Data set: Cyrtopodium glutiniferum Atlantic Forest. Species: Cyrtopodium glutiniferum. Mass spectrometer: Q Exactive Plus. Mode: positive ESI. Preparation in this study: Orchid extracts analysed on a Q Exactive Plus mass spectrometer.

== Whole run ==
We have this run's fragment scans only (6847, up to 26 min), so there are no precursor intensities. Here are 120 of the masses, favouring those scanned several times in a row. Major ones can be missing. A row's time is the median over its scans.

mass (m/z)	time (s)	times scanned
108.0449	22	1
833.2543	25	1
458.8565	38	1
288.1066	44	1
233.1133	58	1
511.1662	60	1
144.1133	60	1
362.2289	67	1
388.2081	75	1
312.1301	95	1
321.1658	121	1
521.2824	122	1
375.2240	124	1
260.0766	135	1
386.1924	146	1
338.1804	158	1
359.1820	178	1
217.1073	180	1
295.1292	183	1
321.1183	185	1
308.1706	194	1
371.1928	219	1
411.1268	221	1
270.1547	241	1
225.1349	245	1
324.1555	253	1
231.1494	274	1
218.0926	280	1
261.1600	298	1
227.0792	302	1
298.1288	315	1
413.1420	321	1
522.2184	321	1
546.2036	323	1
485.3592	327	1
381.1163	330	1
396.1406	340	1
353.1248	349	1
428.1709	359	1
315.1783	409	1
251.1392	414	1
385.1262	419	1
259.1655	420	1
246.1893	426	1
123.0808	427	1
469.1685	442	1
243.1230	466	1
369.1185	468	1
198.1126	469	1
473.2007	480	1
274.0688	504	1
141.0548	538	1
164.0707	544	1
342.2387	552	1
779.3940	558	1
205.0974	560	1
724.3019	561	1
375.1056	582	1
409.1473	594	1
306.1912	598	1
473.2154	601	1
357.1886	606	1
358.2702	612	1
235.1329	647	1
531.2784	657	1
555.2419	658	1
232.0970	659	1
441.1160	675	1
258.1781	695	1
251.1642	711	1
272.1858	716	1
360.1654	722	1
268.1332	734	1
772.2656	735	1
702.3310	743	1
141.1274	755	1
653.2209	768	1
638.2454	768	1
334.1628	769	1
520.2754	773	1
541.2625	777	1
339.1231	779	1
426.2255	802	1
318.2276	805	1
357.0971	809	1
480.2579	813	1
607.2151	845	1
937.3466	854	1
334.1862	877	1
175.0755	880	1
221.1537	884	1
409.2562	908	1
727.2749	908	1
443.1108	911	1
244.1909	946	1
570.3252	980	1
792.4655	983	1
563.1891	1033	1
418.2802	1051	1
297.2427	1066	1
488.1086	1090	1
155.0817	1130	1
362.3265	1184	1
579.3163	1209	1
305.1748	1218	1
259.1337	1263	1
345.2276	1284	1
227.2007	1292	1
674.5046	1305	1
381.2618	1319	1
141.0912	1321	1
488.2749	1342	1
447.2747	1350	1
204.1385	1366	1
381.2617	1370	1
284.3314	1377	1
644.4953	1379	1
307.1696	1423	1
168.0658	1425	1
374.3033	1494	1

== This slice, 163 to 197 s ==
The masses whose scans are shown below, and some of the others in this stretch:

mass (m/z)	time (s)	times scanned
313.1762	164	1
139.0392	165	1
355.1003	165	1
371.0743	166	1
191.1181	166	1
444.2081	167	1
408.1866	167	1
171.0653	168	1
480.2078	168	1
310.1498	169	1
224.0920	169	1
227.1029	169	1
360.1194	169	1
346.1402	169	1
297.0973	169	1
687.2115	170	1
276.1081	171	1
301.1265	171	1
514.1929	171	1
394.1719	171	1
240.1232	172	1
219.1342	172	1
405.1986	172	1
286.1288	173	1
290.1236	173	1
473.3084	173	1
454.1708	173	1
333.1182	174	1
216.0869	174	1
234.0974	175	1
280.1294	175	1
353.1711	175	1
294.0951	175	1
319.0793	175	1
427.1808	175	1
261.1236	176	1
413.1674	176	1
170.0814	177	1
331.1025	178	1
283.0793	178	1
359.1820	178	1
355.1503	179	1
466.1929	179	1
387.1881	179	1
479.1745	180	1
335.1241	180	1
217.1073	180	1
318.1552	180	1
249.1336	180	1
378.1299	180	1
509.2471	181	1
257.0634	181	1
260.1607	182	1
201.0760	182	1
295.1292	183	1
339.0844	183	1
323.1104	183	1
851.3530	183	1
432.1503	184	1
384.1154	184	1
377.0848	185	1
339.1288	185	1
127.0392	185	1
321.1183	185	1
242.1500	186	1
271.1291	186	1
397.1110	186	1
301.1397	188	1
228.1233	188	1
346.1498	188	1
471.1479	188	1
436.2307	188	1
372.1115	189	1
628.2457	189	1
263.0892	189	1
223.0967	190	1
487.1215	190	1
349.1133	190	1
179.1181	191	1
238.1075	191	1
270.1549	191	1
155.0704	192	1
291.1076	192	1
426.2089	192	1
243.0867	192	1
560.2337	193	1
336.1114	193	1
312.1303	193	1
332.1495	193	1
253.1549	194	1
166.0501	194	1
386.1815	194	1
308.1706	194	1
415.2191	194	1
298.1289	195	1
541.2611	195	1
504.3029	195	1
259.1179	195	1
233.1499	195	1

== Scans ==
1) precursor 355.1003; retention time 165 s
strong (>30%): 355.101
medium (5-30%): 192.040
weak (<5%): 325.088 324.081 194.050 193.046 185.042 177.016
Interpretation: [M+Na]+ of C14H20O9; a weak lead is Leonuriside A, COc1cc(O)cc(OC)c1OC1OC(CO)C(O)C(O)C1O or something close to it. Confidence 0.52. Likely class: Organooxygen compounds.
Fragment ions: 177.016 C7H6NaO4+ (loss of C7H14O5); 185.042 C6H10NaO5+ (loss of C8H10O4); 192.040 C8H9NaO4+•; 355.101 C14H20NaO9+ precursor
Structure candidates for C14H20O9 [M+Na]+, most likely first: Leonuriside A, COc1cc(O)cc(OC)c1OC1OC(CO)C(O)C(O)C1O (0.32); Koaburaside, COc1cc(OC2OC(CO)C(O)C(O)C2O)cc(OC)c1O (0.16); other (0.52)

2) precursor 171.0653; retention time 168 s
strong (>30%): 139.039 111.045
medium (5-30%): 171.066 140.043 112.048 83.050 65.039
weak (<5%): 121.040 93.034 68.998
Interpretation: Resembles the [M+H]+ spectrum of 2,6-Dimethoxy-4-methylphenol (COc1cc(C)cc(OC)c1O, m/z 169.0859); the precursor differs by +O -CH2. Formula C8H10O4, [M+H]+. The scaffold is a hypothesis.
Fragment ions: 65.039 C5H5+ (loss of C3H6O4); 83.050 C5H7O+ (loss of C3H4O3); 93.034 C6H5O+ (loss of C2H6O3); 111.045 C6H7O2+ (loss of C2H4O2); 139.039 C7H7O3+ (loss of CH4O); 171.066 C8H11O4+ precursor

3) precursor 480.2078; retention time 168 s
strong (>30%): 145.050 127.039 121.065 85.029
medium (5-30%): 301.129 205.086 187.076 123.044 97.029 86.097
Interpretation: [M+NH4]+ of C20H30O12; a weak lead is OCC1OC(OCCc2ccc(OC3OC(CO)C(O)C(O)C3O)cc2)C(O)C(O)C1O or something close to it. Confidence 0.50.
Fragment ions: 85.029 C4H5O2+; 97.029 C5H5O2+; 121.065 C8H9O+; 123.044 C7H7O2+; 127.039 C6H7O3+; 145.050 C6H9O4+; 187.076 C12H11O2+; 205.086 C12H13O3+; 301.129 C14H21O7+ (loss of C6H13NO5)

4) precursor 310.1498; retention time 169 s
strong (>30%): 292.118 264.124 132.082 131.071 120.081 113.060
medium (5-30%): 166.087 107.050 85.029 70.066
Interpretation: Ion formula C12H24NO8+; adduct and structure open. Confidence 1.00.
Fragment ions: 85.029 C4H5O2+; 107.050 C7H7O+; 113.060 C6H9O2+ (loss of C6H15NO6); 131.071 C6H11O3+ (loss of C6H13NO5); 166.087 C9H12NO2+

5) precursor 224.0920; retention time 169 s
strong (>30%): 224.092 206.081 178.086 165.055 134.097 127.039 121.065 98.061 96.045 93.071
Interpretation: Ion formula C11H14NO4+; adduct and structure open. Possibly formed in the source. Confidence 0.99.
Fragment ions: 93.071 C7H9+ (loss of C4H5NO4); 96.045 C5H6NO+ (loss of C6H8O3); 98.061 C5H8NO+ (loss of C6H6O3); 121.065 C8H9O+ (loss of C3H5NO3); 127.039 C6H7O3+ (loss of C5H7NO); 134.097 C9H12N+ (loss of C2H2O4); 165.055 C9H9O3+ (loss of C2H5NO); 178.086 C10H12NO2+ (loss of CH2O2); 206.081 C11H12NO3+ (loss of H2O); 224.092 C11H14NO4+ precursor

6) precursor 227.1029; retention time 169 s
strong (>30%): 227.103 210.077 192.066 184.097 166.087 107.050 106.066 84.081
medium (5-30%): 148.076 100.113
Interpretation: C10H15N2O4+; most likely C10H14N2O4 as [M+H]+. No structure assigned. Confidence 0.78.
Fragment ions: 84.081 C5H10N+ (loss of C5H5NO4); 106.066 C7H8N+ (loss of C3H7NO4); 107.050 C7H7O+ (loss of C3H8N2O3); 148.076 C9H10NO+ (loss of CH5NO3); 166.087 C9H12NO2+ (loss of CH3NO2); 184.097 C9H14NO3+ (loss of HNCO); 192.066 C10H10NO3+ (loss of H2O + NH3); 210.077 C10H12NO4+ (loss of NH3); 227.103 C10H15N2O4+ precursor
Structure candidates for C10H14N2O4 [M+H]+, most likely first: Porphobilinogen, NCc1[nH]cc(CCC(=O)O)c1CC(=O)O (0.09); 5-amino-2-(furan-2-ylmethylamino)-5-oxopentanoic acid, NC(=O)CCC(NCc1ccco1)C(=O)O (0.04); other (0.87)

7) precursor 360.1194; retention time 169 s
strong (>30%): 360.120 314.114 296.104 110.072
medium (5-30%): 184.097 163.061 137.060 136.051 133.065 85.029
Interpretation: C17H18N3O6+; most likely C17H17N3O6 as [M+H]+. No structure assigned. Confidence 0.87. Likely class: Carboxylic acids and derivatives.
Fragment ions: 85.029 C4H5O2+; 110.072 C5H8N3+; 133.065 C9H9O+; 136.051 C6H6N3O+; 137.060 C8H9O2+; 163.061 C6H11O5+ (loss of C11H7N3O); 184.097 C9H14NO3+ (loss of C8H4N2O3); 296.104 C16H14N3O3+ (loss of CH2O2 + H2O); 314.114 C16H16N3O4+ (loss of CH2O2); 360.120 C17H18N3O6+ precursor

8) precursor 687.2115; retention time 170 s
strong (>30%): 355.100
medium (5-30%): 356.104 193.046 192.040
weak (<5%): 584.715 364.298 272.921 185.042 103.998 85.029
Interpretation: Elutes with scan 1, and together they fit one molecule, C14H20O9, as [M+Na]+ there and [2M+Na]+ here. That would make the ion C28H40NaO18+.

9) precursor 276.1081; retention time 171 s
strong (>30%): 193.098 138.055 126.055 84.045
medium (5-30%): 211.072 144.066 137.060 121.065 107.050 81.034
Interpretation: Ion formula C11H18NO7+; adduct and structure open. Confidence 1.00.
Fragment ions: 81.034 C5H5O+ (loss of C6H13NO6); 84.045 C4H6NO+ (loss of C7H12O6); 107.050 C7H7O+ (loss of C4H11NO6); 121.065 C8H9O+ (loss of C3H9NO6); 126.055 C6H8NO2+ (loss of C5H10O5); 137.060 C8H9O2+ (loss of C3H9NO5); 138.055 C7H8NO2+ (loss of C4H10O5); 144.066 C6H10NO3+ (loss of C5H8O4)
Structure candidates, most likely first: CC(O)=NC1C2OCC(O2)C(O)C1OC(C)C(=O)O as [M+H]+ (0.05); N-Acetylmuramic Acid, CC(=O)NC1C(O)OC(CO)C(O)C1OC(C)C(=O)O as [M+H-H2O]+ (0.04); C=CC(=O)N(C(C)=O)C1C(O)OC(CO)C(O)C1O as [M+H]+ (0.04); other (0.87)

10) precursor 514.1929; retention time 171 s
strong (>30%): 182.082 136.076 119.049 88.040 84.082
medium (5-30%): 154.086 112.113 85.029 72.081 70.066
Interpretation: Formula candidates: C23H32NO12+ 0.80. Assuming C23H32NO12+: peaks explained: 182.082 C9H12NO3+, 154.086 C8H12NO2+, 119.049 C8H7O+, 85.029 C4H5O2+. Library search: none.

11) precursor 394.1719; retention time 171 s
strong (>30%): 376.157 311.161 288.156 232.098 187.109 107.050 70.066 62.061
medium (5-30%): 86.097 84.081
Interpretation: Precursor loses C12H20O10 to 70.066. Small ions: 107.050 C7H7O+, 86.097 C5H12N+, 84.081 C5H10N+, 70.066 C4H8N+. Often a marker: 86.097 (leucine or isoleucine immonium), 84.081 (lysine or pipecolate immonium), 70.066 (proline immonium); isomers are possible. No confident formula. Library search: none.

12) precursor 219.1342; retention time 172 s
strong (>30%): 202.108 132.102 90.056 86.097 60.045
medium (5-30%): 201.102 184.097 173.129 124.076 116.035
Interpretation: C9H19N2O4+; most likely C9H18N2O4 as [M+H]+. No structure assigned. Confidence 0.94. Likely class: Carboxylic acids and derivatives.
Fragment ions: 60.045 C2H6NO+ (loss of C7H13NO3); 86.097 C5H12N+ (loss of C4H7NO4); 90.056 C3H8NO2+ (loss of C6H11NO2); 116.035 C4H6NO3+ (loss of C5H13NO); 124.076 C7H10NO+; 132.102 C6H14NO2+ (loss of C3H5NO2); 173.129 C8H17N2O2+ (loss of CH2O2); 184.097 C9H14NO3+ (loss of H2O + NH3); 202.108 C9H16NO4+ (loss of NH3)
Structure candidates for C9H18N2O4 [M+H]+, most likely first: Pantothenamide, CC(C)(CO)C(O)C(=O)NCCC(N)=O (0.47); CC(C)(CN)C(O)C(=O)NCCC(=O)O (0.04); other (0.49)

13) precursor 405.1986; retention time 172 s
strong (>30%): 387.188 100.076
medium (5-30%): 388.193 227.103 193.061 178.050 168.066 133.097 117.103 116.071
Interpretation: C16H29N4O8+; most likely C16H28N4O8 as [M+H]+. No structure assigned. Confidence 0.99.
Fragment ions: 100.076 C5H10NO+; 116.071 C5H10NO2+; 117.103 C5H13N2O+; 133.097 C5H13N2O2+; 168.066 C8H10NO3+; 178.050 C9H8NO3+; 193.061 C9H9N2O3+; 227.103 C10H15N2O4+ (loss of C6H14N2O4); 387.188 C16H27N4O7+ (loss of H2O)
Structure candidates for C16H28N4O8 [M+H]+, most likely first: CC(=O)NCCCNC(=O)CC(O)(CC(=O)NCCCN(O)C(C)=O)C(=O)O (0.52); other (0.48)

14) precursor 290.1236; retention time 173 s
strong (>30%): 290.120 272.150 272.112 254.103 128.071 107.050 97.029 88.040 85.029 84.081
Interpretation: C12H20NO7+; most likely C12H19NO7 as [M+H]+. No structure assigned. Confidence 0.76.
Fragment ions: 84.081 C5H10N+; 85.029 C4H5O2+; 88.040 C3H6NO2+; 97.029 C5H5O2+ (loss of C7H15NO5); 107.050 C7H7O+ (loss of C5H13NO6); 128.071 C6H10NO2+ (loss of C6H10O5); 254.103 C12H16NO5+ (loss of 2 H2O)

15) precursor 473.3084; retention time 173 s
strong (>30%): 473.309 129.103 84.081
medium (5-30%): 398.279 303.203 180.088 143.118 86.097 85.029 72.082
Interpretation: C21H41N6O6+; most likely C21H40N6O6 as [M+H]+. No structure assigned. Confidence 1.00. Likely class: Polypeptides.
Fragment ions: 72.082 C4H10N+; 84.081 C5H10N+; 85.029 C4H5O2+; 86.097 C5H12N+; 129.103 C6H13N2O+; 143.118 C7H15N2O+; 473.309 C21H41N6O6+ precursor

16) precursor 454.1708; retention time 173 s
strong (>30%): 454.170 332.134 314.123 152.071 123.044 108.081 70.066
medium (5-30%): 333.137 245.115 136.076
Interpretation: Small ions: 152.071 C8H10NO2+, 136.076 C8H10NO+, 123.044 C7H7O2+, 108.081 C7H10N+. No confident formula. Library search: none.

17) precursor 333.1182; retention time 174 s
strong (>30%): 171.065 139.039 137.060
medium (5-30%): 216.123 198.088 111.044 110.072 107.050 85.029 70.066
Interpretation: Precursor loses C6H10O5 to 171.065. Small ions: 139.039 C7H7O3+, 111.044 C6H7O2+, 110.072 C5H8N3+, 107.050 C7H7O+, 85.029 C4H5O2+, 70.066 C4H8N+. Often a marker: 110.072 (histidine immonium), 70.066 (proline immonium); isomers are possible. No confident formula. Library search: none.

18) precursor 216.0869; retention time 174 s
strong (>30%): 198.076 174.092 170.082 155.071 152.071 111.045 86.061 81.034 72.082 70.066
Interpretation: Ion formula C9H14NO5+; adduct and structure open. Confidence 0.99.
Fragment ions: 70.066 C4H8N+ (loss of C5H6O5); 72.082 C4H10N+ (loss of C5H4O5); 81.034 C5H5O+ (loss of C4H9NO4); 86.061 C4H8NO+ (loss of C5H6O4); 111.045 C6H7O2+ (loss of C3H7NO3); 152.071 C8H10NO2+ (loss of CH2O2 + H2O); 155.071 C8H11O3+ (loss of CH3NO2); 170.082 C8H12NO3+ (loss of CH2O2); 198.076 C9H12NO4+ (loss of H2O)

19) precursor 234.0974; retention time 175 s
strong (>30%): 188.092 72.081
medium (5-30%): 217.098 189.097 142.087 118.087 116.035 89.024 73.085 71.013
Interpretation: C9H16NO6+; most likely C9H15NO6 as [M+H]+. No structure assigned. Confidence 0.99. Likely class: Carboxylic acids and derivatives.
Fragment ions: 71.013 C3H3O2+ (loss of C6H13NO4); 72.081 C4H10N+ (loss of C5H6O6); 89.024 C3H5O3+ (loss of C6H11NO3); 116.035 C4H6NO3+ (loss of C5H10O3); 118.087 C5H12NO2+ (loss of C4H4O4); 142.087 C7H12NO2+ (loss of C2H4O4); 188.092 C8H14NO4+ (loss of CH2O2)
Structure candidates for C9H15NO6 [M+H]+, most likely first: CC(C)C(NC(=O)CC(O)C(=O)O)C(=O)O (0.45); CC(C)C(NC(=O)C(O)CC(=O)O)C(=O)O (0.26); other (0.29)

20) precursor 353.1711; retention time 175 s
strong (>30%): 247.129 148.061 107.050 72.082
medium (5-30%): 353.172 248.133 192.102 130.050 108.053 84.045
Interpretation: C17H25N2O6+; most likely C17H24N2O6 as [M+H]+. No structure assigned. Confidence 0.93.
Fragment ions: 72.082 C4H10N+; 84.045 C4H6NO+; 107.050 C7H7O+; 130.050 C5H8NO3+; 148.061 C5H10NO4+; 192.102 C11H14NO2+ (loss of C6H11NO4); 247.129 C10H19N2O5+ (loss of C7H6O); 353.172 C17H25N2O6+ precursor

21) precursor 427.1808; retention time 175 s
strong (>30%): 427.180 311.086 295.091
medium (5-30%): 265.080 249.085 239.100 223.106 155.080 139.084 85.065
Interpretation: Comes out with scan 13, and the two masses fit one molecule, C16H28N4O8, as [M+H]+ there and [M+Na]+ here. [M+Na]+ of C16H28N4O8; a weak lead is CC(=O)NCCCNC(=O)CC(O)(CC(=O)NCCCN(O)C(C)=O)C(=O)O or something close to it. Confidence 0.51.
Fragment ions: 85.065 C5H9O+; 139.084 C5H12N2NaO+; 155.080 C5H12N2NaO2+; 223.106 C9H16N2NaO3+; 249.085 C10H14N2NaO4+ (loss of C6H14N2O4); 295.091 C11H16N2NaO6+ (loss of C5H12N2O2); 311.086 C11H16N2NaO7+ (loss of C5H12N2O); 427.180 C16H28N4NaO8+ precursor
Structure candidates for C16H28N4O8 [M+Na]+, most likely first: CC(=O)NCCCNC(=O)CC(O)(CC(=O)NCCCN(O)C(C)=O)C(=O)O (0.27); other (0.73)

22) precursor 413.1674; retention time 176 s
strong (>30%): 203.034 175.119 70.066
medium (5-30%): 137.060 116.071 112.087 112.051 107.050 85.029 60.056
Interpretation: Small ions: 116.071 C5H10NO2+, 112.087 C5H10N3+, 112.051 C4H6N3O+, 107.050 C7H7O+, 85.029 C4H5O2+, 70.066 C4H8N+. Often a marker: 70.066 (proline immonium); isomers are possible. Formula candidates: C17H25N4O8+ 0.19. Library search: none.

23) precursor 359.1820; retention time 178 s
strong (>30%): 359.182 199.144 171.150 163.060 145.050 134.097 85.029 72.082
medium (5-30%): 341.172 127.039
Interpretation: Ion formula probably C16H27N2O7+. Another ion of the same compound would help confirm this. Confidence 0.74.
Fragment ions: 72.082 C4H10N+; 85.029 C4H5O2+; 127.039 C6H7O3+; 134.097 C9H12N+; 145.050 C6H9O4+; 163.060 C6H11O5+ (loss of C10H16N2O2); 171.150 C9H19N2O+ (loss of C7H8O6); 199.144 C10H19N2O2+ (loss of C6H8O5); 341.172 C16H25N2O6+ (loss of H2O); 359.182 C16H27N2O7+ precursor

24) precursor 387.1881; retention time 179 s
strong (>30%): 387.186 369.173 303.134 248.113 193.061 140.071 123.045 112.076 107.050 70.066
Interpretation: Small ions: 140.071 C7H10NO2+, 123.045 C7H7O2+, 112.076 C6H10NO+, 107.050 C7H7O+. No confident formula. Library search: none.

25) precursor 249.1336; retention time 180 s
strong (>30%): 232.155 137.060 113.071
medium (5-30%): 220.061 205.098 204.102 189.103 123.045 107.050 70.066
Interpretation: Small ions: 113.071 C5H9N2O+, 70.066 C4H8N+. Often a marker: 70.066 (proline immonium); isomers are possible. No confident formula. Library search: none.

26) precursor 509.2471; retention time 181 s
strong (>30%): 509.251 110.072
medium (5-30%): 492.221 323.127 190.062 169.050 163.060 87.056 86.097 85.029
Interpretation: Small ions: 110.072 C5H8N3+, 87.056 C3H7N2O+, 86.097 C5H12N+, 85.029 C4H5O2+. Often a marker: 110.072 (histidine immonium), 86.097 (leucine or isoleucine immonium); isomers are possible. Formula candidates: C20H37N4O11+ 0.14. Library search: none.

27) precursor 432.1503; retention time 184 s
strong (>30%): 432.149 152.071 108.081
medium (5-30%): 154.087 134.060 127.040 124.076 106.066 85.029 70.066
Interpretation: Small ions: 154.087 C8H12NO2+, 152.071 C8H10NO2+, 127.040 C6H7O3+, 124.076 C7H10NO+, 108.081 C7H10N+, 106.066 C7H8N+, 85.029 C4H5O2+. No confident formula. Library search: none.

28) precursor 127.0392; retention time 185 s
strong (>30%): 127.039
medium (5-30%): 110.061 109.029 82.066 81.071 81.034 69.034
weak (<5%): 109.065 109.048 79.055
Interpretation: Ion formula C6H7O3+; adduct and structure open. Possibly formed in the source.

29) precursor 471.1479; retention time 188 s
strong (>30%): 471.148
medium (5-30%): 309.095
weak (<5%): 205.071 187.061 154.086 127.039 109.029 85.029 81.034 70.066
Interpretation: Small ions: 127.039 C6H7O3+, 109.029 C6H5O2+, 85.029 C4H5O2+, 81.034 C5H5O+. No confident formula. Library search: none.

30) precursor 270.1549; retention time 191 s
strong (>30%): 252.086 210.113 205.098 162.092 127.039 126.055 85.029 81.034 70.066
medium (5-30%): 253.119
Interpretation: Ion formula C10H24NO7+; adduct and structure open. This scan alone may not settle the call. Confidence 0.94.
Fragment ions: 81.034 C5H5O+; 85.029 C4H5O2+; 127.039 C6H7O3+

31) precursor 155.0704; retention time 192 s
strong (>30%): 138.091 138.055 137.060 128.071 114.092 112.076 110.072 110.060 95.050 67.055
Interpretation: Precursor loses H2O to 137.060, C2H4O2 to 95.050. Small ions: 110.072 C5H8N3+, 110.060 C6H8NO+, 95.050 C6H7O+. Often a marker: 110.072 (histidine immonium); isomers are possible. No confident formula. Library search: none.

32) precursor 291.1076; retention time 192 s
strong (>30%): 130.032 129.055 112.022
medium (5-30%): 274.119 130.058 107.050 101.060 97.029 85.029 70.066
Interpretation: Precursor loses C6H10O5 to 129.055. Small ions: 129.055 C6H9O3+, 107.050 C7H7O+, 101.060 C5H9O2+, 97.029 C5H5O2+, 85.029 C4H5O2+, 70.066 C4H8N+. No confident formula. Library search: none.

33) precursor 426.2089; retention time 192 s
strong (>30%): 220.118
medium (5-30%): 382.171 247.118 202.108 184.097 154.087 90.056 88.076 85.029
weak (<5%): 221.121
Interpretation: Small ions: 154.087 C8H12NO2+, 90.056 C3H8NO2+, 88.076 C4H10NO+, 85.029 C4H5O2+. Formula candidates: C16H32N3O10+ 0.44. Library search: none.

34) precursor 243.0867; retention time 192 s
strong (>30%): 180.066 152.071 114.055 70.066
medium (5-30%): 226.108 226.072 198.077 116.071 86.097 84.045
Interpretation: Small ions: 152.071 C8H10NO2+, 114.055 C5H8NO2+, 84.045 C4H6NO+, 70.066 C4H8N+. Often a marker: 84.045 (glutamate or glutamine fragment), 70.066 (proline immonium); isomers are possible. No confident formula. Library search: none.

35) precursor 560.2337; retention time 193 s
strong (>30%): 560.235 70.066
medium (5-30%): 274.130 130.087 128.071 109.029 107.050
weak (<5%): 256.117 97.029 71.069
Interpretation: Small ions: 130.087 C6H12NO2+, 128.071 C6H10NO2+, 109.029 C6H5O2+, 107.050 C7H7O+. No confident formula. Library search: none.

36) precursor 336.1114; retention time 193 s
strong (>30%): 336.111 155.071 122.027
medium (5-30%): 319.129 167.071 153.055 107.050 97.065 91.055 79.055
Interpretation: C13H22NO7S+; most likely C13H21NO7S as [M+H]+. No structure assigned. Confidence 0.84.
Fragment ions: 79.055 C6H7+; 91.055 C7H7+; 97.065 C6H9O+; 107.050 C7H7O+; 122.027 C3H8NO2S+; 153.055 C8H9O3+ (loss of C5H13NO4S); 155.071 C8H11O3+ (loss of C5H11NO4S); 167.071 C9H11O3+ (loss of C4H11NO4S); 336.111 C13H22NO7S+ precursor

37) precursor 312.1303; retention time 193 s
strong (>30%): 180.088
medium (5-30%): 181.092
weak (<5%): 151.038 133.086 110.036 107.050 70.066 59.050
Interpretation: Likely N2,N2-Dimethylguanosine, CN(C)c1nc2c(ncn2C2OC(CO)C(O)C2O)c(=O)[nH]1 (C12H17N5O5, [M+H]+). Confidence 0.86. Likely class: Purine nucleosides.
Fragment ions: 180.088 C7H10N5O+ (piece *n1cnc2c(=O)[nH]c(N(C)C)nc21)
Structure candidates for C12H17N5O5 [M+H]+, most likely first: N2,N2-Dimethylguanosine, CN(C)c1nc2c(ncn2C2OC(CO)C(O)C2O)c(=O)[nH]1 (0.86); other (0.14)

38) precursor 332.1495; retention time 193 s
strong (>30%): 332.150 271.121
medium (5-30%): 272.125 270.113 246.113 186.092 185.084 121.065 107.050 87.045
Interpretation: Precursor loses C6H10O4 to 186.092. Small ions: 121.065 C8H9O+, 107.050 C7H7O+, 87.045 C4H7O2+. No confident formula. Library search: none.

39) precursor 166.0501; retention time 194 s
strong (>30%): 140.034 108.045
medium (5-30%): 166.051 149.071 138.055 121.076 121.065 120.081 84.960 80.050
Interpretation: C8H8NO3+; most likely C8H7NO3 as [M+H]+. No structure assigned. Confidence 0.70.
Fragment ions: 80.050 C5H6N+ (loss of C3H2O3); 108.045 C6H6NO+ (loss of C2H2O2); 138.055 C7H8NO2+ (loss of CO); 140.034 C6H6NO3+ (loss of C2H2); 166.051 C8H8NO3+ precursor

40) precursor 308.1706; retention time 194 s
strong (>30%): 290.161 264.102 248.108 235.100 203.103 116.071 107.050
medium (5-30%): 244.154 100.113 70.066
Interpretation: C13H26NO7+; most likely C13H25NO7 as [M+H]+. No structure assigned. Confidence 0.82.
Fragment ions: 70.066 C4H8N+; 100.113 C6H14N+; 107.050 C7H7O+; 116.071 C5H10NO2+ (loss of C8H16O5); 244.154 C12H22NO4+ (loss of CH2O2 + H2O); 290.161 C13H24NO6+ (loss of H2O)

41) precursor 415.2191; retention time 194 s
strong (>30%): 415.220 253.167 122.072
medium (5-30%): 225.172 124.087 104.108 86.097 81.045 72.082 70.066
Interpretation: Precursor loses C6H10O5 to 253.167. Small ions: 124.087 C6H10N3+, 122.072 C6H8N3+, 104.108 C5H14NO+, 86.097 C5H12N+, 81.045 C4H5N2+, 72.082 C4H10N+, 70.066 C4H8N+. Formula candidates: C18H31N4O7+ 0.41. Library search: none.

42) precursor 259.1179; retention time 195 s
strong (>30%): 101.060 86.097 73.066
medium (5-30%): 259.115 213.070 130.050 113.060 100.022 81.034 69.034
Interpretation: Precursor loses C6H10O4 to 113.060. Small ions: 113.060 C6H9O2+, 101.060 C5H9O2+, 86.097 C5H12N+, 81.034 C5H5O+, 73.066 C4H9O+. Often a marker: 86.097 (leucine or isoleucine immonium); isomers are possible. No confident formula. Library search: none.

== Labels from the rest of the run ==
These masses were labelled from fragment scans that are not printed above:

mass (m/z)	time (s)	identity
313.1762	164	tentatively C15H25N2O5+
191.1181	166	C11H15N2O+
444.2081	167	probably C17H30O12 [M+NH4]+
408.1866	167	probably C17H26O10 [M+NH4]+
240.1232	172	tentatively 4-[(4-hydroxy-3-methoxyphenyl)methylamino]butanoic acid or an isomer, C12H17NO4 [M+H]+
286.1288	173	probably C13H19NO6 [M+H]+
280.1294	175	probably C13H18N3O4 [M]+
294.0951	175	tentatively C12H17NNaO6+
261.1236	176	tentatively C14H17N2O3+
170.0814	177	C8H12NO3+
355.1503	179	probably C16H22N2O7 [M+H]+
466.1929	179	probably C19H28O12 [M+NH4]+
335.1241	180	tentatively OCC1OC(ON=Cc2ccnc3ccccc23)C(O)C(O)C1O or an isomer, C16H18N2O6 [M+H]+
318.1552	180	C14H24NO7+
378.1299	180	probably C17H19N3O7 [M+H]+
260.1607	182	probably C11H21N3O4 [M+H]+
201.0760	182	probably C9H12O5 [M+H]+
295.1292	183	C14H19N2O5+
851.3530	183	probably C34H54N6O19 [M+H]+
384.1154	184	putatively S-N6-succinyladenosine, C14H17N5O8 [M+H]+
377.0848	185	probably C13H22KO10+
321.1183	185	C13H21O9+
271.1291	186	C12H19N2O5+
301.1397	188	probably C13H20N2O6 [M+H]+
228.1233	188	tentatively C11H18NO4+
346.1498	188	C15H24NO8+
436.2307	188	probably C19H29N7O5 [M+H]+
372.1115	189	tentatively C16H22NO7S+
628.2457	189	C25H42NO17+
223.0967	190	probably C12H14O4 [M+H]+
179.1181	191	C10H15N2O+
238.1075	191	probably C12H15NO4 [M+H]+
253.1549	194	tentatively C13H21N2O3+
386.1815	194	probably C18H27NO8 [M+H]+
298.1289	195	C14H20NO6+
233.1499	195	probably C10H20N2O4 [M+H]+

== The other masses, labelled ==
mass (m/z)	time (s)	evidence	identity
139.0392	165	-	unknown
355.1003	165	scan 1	tentatively Leonuriside A or an isomer, C14H20O9 [M+Na]+
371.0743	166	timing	probably [M+K]+ of the molecule that gives 355.1003 (tentatively Leonuriside A or an isomer)
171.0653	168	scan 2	probably C8H10O4 [M+H]+
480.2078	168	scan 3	tentatively OCC1OC(OCCc2ccc(OC3OC(CO)C(O)C(O)C3O)cc2)C(O)C(O)C1O or an isomer, C20H30O12 [M+NH4]+
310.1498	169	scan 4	C12H24NO8+
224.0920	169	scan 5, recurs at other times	C11H14NO4+ (perhaps background, or a peak's tail)
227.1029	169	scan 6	probably C10H14N2O4 [M+H]+
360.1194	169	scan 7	probably C17H17N3O6 [M+H]+
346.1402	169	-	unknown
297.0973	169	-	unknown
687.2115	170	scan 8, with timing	probably [2M+Na]+ of the molecule that gives 355.1003 (tentatively Leonuriside A or an isomer)
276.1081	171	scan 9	C11H18NO7+
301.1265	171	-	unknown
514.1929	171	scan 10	unknown
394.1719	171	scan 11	unknown
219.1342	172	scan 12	probably C9H18N2O4 [M+H]+
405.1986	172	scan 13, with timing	probably [M+H]+ of the molecule that gives 427.1808 (C16H28N4O8)
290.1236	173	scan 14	probably C12H19NO7 [M+H]+
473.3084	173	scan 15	probably C21H40N6O6 [M+H]+
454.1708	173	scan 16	unknown
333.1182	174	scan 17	unknown
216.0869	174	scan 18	C9H14NO5+
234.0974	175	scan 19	probably C9H15NO6 [M+H]+
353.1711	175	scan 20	probably C17H24N2O6 [M+H]+
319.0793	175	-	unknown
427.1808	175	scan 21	tentatively CC(=O)NCCCNC(=O)CC(O)(CC(=O)NCCCN(O)C(C)=O)C(=O)O or an isomer, C16H28N4O8 [M+Na]+
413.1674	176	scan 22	unknown
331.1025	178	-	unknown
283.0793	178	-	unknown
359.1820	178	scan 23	tentatively C16H27N2O7+
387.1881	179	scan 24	unknown
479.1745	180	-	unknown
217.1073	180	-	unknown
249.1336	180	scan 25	unknown
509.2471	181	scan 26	unknown
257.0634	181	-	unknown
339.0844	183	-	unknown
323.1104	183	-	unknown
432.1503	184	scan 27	unknown
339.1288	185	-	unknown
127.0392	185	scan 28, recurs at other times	probably C6H7O3+ (perhaps background, or a peak's tail)
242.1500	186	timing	probably [M+H-H2O]+ of the molecule that gives 260.1607 (C11H21N3O4)
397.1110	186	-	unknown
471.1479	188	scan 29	unknown
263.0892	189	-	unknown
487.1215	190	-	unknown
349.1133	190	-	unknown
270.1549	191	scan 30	probably C10H24NO7+
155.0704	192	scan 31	unknown
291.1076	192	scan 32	unknown
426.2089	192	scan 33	unknown
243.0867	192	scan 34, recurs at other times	unknown (perhaps background, or a peak's tail)
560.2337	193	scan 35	unknown
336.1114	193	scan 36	probably C13H21NO7S [M+H]+
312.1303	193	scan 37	likely N2,N2-Dimethylguanosine, C12H17N5O5 [M+H]+
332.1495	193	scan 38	unknown
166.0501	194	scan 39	probably C8H7NO3 [M+H]+
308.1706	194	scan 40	probably C13H25NO7 [M+H]+
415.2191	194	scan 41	unknown
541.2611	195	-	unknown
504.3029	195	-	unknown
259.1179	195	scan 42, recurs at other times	unknown (perhaps background, or a peak's tail)

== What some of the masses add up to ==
- At 165 s, 3 masses probably come from one molecule, tentatively Leonuriside A or an isomer (C14H20O9): 355.1003 [M+Na]+, 371.0743 [M+K]+ and 687.2115 [2M+Na]+.
- At 175 s, 2 masses probably come from one molecule, tentatively CC(=O)NCCCNC(=O)CC(O)(CC(=O)NCCCN(O)C(C)=O)C(=O)O or an isomer (C16H28N4O8): 427.1808 [M+Na]+ and 405.1986 [M+H]+.
- At 182 s, 2 masses probably come from one molecule, C11H21N3O4: 260.1607 [M+H]+ and 242.1500 [M+H-H2O]+.